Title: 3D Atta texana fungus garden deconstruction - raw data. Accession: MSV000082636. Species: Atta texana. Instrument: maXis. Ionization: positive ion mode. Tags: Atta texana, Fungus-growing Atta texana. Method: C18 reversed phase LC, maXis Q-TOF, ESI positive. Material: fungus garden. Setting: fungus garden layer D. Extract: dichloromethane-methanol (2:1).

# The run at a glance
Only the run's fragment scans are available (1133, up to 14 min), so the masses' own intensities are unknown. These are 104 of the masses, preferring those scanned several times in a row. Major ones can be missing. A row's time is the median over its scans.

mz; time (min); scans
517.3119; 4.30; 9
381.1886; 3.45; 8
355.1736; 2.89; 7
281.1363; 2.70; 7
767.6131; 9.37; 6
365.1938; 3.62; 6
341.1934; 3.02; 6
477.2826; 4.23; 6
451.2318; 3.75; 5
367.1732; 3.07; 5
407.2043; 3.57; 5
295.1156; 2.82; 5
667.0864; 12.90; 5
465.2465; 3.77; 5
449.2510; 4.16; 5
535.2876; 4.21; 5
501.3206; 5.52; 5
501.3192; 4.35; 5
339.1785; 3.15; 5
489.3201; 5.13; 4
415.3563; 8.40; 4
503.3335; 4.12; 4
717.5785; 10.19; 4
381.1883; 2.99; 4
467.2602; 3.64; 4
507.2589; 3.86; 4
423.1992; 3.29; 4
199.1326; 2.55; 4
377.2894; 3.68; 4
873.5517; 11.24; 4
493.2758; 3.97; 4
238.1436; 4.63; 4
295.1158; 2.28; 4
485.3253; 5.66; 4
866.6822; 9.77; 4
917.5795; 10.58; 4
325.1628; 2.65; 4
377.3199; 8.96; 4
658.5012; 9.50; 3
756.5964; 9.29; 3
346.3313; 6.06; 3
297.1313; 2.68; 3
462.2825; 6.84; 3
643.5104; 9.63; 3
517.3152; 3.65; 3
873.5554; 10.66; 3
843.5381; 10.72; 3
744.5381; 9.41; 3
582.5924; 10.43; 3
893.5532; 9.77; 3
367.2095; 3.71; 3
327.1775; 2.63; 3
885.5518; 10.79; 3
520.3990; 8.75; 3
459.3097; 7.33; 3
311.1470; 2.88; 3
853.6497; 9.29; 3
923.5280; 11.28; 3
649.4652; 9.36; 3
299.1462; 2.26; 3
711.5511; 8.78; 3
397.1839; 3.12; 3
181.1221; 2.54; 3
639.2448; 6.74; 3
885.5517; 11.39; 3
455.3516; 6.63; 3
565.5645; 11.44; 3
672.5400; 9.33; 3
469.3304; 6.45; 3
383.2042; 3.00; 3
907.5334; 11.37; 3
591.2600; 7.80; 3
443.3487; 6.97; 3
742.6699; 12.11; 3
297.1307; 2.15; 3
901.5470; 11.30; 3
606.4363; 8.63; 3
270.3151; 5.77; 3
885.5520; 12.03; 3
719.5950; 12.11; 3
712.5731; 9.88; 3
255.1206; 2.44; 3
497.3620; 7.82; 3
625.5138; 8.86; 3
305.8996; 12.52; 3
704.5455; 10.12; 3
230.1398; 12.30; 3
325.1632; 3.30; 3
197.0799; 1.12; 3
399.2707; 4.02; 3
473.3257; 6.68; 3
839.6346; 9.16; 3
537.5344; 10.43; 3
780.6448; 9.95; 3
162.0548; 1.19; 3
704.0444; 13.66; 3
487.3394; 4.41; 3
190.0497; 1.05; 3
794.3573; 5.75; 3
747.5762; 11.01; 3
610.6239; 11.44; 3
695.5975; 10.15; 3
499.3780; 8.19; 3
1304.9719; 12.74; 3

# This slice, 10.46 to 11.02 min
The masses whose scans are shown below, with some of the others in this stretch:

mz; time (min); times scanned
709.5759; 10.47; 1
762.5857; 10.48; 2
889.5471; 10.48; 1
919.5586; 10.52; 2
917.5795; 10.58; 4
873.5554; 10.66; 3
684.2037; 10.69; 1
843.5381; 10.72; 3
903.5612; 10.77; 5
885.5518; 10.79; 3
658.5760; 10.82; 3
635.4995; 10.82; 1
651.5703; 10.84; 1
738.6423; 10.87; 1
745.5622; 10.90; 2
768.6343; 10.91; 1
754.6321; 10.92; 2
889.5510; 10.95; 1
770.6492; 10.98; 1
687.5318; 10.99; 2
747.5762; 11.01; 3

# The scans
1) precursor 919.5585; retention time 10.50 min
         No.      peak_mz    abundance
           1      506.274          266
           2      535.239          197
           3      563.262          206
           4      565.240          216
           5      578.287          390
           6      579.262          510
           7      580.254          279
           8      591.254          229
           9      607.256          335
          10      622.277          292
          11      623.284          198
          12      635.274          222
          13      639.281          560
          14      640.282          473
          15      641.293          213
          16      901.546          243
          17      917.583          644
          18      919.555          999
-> Losses from the precursor: H2O to 901.546.

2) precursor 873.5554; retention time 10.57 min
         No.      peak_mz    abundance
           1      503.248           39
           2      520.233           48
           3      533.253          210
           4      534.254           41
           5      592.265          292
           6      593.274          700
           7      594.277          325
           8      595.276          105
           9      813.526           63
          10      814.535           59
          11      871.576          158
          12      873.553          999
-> Likely siloxane background ion. This scan alone may not settle the call.

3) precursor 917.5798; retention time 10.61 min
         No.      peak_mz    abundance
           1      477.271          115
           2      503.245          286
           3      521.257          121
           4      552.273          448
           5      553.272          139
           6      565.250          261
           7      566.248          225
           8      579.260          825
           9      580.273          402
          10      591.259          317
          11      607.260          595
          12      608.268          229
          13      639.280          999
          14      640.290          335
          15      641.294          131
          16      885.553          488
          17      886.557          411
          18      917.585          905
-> Losses from the precursor: CH4O to 885.553.

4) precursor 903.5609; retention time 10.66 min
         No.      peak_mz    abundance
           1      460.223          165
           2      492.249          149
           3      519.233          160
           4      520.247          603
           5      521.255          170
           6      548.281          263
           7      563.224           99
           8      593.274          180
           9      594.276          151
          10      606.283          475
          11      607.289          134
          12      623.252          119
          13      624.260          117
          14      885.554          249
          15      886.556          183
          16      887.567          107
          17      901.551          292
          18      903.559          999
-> Best ion formula, uncertain: C55H75N4O7+. Likely class: Tetrapyrroles and derivatives.
Assigned peaks:
903.559: C55H75N4O7+ precursor
886.556: C55H74N4O6+•
885.554: C55H73N4O6+ loss of H2O
624.260: C35H36N4O7+•
623.252: C35H35N4O7+
607.289: C36H39N4O5+
606.283: C38H40NO6+
593.274: C35H37N4O5+
548.281: C36H38NO4+
520.247: C34H34NO4+
492.249: C28H34N3O5+
460.223: C27H30N3O4+
Possible structures for C55H74N4O7 [M+H]+ (probability):
C=Cc1c(C)c2cc3nc(c4c5nc(cc6[nH]c(cc1[nH]2)c(C)c6CC)C(C)=C5C(=O)OC4(O)C(=O)OC)C(CCC(=O)OCC=C(C)CCCC(C)CCCC(C)CCCC(C)C)C3C, p=0.27
C=Cc1c(C)c2cc3nc(c4c5nc(cc6[nH]c(cc1[nH]2)c(C)c6CC)C(C)=C5C1(O)OOC41C(=O)OC)C(CCC(=O)OCC=C(C)CCCC(C)CCCC(C)CCCC(C)C)C3C, p=0.12
other, p=0.61

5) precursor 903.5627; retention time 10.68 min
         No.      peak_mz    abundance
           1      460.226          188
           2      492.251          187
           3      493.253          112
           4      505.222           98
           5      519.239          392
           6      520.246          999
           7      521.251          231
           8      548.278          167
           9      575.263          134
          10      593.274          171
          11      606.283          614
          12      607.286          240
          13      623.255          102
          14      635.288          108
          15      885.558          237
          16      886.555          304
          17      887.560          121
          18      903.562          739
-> Ion C55H75N4O7+, likely [M+H]+ of C55H74N4O7; structure open. This scan alone may not settle the call.
Assigned peaks:
903.562: C55H75N4O7+ precursor
886.555: C55H74N4O6+•
635.288: C37H39N4O6+
606.283: C38H40NO6+
593.274: C35H37N4O5+
575.263: C35H35N4O4+
493.253: C37H33O+
460.226: C32H30NO2+

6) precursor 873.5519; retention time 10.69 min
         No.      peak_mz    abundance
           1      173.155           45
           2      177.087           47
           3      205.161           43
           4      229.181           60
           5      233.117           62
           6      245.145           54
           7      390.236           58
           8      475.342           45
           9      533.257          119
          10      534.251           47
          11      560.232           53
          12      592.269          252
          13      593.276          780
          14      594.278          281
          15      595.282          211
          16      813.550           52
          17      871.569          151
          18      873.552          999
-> Likely siloxane background ion. This scan alone may not settle the call.

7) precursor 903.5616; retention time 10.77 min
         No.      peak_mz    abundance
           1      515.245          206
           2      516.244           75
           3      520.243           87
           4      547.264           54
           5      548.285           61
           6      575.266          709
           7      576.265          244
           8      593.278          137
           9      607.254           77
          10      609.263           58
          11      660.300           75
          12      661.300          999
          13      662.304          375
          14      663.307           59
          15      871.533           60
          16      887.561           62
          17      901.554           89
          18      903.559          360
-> Best ion formula, uncertain: C55H75N4O7+. This scan alone may not settle the call.
Assigned peaks:
871.533: C54H71N4O6+ loss of CH4O
661.300: C39H41N4O6+
607.254: C35H35N4O6+
593.278: C35H37N4O5+
575.266: C35H35N4O4+
520.243: C29H34N3O6+

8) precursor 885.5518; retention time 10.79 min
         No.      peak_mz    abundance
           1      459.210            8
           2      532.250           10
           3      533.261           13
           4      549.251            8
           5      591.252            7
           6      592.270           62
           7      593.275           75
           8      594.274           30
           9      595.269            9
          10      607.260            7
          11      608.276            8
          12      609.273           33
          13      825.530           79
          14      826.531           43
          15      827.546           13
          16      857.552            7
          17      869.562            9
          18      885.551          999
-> Best ion formula, uncertain: C55H73N4O6+. This scan alone may not settle the call.
Assigned peaks:
885.551: C55H73N4O6+ precursor
827.546: C53H71N4O4+ loss of C2H2O2
826.531: C54H70N2O5+•
825.530: C53H69N4O4+ loss of C2H4O2
609.273: C35H37N4O6+
608.276: C36H38N3O6+
593.275: C35H37N4O5+
592.270: C37H38NO6+
549.251: C33H33N4O4+
532.250: C35H34NO4+
459.210: C36H27+
Possible structures for C55H72N4O6 [M+H]+ (probability):
CC=C1c2cc3[nH]c4c(c5nc(cc6[nH]c(cc(n2)C1C)c(C(C)=O)c6C)C(C)C5CCC(=O)OCC=C(C)CCCC(C)CCCC(C)CCC=C(C)C)C(C(=O)OC)=C(O)c4c3C, p=0.10
CC=C1c2cc3[nH]c4c(c3C)C(=O)C(C(=O)OC)=c4c3nc(cc4[nH]c(cc(n2)C1C)c(=C(C)O)c4C)C(C)C3CCC(=O)OCC=C(C)CCCC(C)CCCC(C)CCC=C(C)C, p=0.10
CCC1c2cc3[nH]c4c(c3C)C(=O)C(C(=O)OC)=c4c3nc(cc4[nH]c(cc(n2)C1C)c(=C(C)O)c4C)C(C)C3CCC(=O)OCC=C(C)CCCC(C)CCC=C(C)CCC=C(C)C, p=0.07
Pheophytin-b, C=Cc1c(C)c2cc3nc(c4c5[nH]c(cc6nc(cc1[nH]2)C(C=O)=C6CC)c(C)c5C(=O)C4C(=O)OC)C(CCC(=O)OCC=C(C)CCCC(C)CCCC(C)CCCC(C)C)C3C, p=0.04
other, p=0.69

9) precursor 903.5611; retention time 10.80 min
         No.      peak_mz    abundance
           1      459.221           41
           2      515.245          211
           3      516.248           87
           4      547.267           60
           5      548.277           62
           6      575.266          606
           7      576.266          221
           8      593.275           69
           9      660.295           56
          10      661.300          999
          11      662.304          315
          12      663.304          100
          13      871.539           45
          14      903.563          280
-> Best ion formula, uncertain: C55H75N4O7+. This scan alone may not settle the call.
Assigned peaks:
903.563: C55H75N4O7+ precursor
871.539: C54H71N4O6+ loss of CH4O
661.300: C39H41N4O6+
660.295: C41H42NO7+
593.275: C35H37N4O5+
575.266: C35H35N4O4+
547.267: C33H39O7+

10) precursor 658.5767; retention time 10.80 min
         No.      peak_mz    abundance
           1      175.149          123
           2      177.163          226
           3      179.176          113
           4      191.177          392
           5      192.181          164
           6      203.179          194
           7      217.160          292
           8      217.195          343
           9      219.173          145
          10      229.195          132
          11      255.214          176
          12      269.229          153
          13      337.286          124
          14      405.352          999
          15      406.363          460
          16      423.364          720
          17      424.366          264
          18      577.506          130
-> Best ion formula, uncertain: C42H76NO4+. This scan alone may not settle the call. Some main peaks are unassigned, so the spectrum may be mixed.

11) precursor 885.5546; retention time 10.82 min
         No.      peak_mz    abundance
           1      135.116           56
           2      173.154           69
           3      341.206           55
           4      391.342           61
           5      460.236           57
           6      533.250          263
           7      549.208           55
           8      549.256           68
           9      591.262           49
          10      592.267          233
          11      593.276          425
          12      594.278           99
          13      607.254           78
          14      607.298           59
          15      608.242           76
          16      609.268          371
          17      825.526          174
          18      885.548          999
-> Best ion formula, uncertain: C55H73N4O6+. Likely class: Tetrapyrroles and derivatives. This scan alone may not settle the call.
Assigned peaks:
885.548: C55H73N4O6+ precursor
609.268: C35H37N4O6+
607.254: C35H35N4O6+
593.276: C35H37N4O5+
592.267: C37H38NO6+
591.262: C35H35N4O5+
533.250: C30H35N3O6+•
460.236: C31H30N3O+
341.206: C17H29N2O5+
173.154: C10H21O2+

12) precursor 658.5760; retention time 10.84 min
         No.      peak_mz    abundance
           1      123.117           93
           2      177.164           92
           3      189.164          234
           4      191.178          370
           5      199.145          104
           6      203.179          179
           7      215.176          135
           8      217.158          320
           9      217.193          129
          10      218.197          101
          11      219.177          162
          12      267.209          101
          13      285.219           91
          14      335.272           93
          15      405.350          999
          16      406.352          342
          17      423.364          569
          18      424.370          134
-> Best ion formula, uncertain: C42H76NO4+. This scan alone may not settle the call. Some main peaks are unassigned, so the spectrum may be mixed.

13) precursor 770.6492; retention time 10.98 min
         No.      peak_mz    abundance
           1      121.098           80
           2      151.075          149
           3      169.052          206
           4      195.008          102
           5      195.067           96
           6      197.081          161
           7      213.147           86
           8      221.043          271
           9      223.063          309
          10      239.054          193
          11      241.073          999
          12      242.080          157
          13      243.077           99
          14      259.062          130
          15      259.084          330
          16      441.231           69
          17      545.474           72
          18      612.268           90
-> Best ion formula, uncertain: C45H88NO8+.

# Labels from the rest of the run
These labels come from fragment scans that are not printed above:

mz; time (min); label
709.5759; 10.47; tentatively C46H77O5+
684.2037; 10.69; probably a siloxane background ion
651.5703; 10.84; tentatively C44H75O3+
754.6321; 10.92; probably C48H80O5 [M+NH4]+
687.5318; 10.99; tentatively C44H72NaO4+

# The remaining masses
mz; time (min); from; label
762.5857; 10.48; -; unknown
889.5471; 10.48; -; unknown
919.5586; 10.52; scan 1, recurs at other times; unknown (perhaps background, or a peak's tail)
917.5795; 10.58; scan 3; unknown
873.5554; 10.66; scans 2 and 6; probably a siloxane background ion
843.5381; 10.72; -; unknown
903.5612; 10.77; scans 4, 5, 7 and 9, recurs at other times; probably C55H74N4O7 [M+H]+ (perhaps background, or a peak's tail)
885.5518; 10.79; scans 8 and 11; tentatively C55H73N4O6+
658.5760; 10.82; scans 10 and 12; tentatively C42H76NO4+ (the spectrum may be mixed)
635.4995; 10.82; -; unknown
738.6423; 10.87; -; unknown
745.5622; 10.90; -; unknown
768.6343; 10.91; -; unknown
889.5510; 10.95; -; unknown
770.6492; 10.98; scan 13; tentatively C45H88NO8+
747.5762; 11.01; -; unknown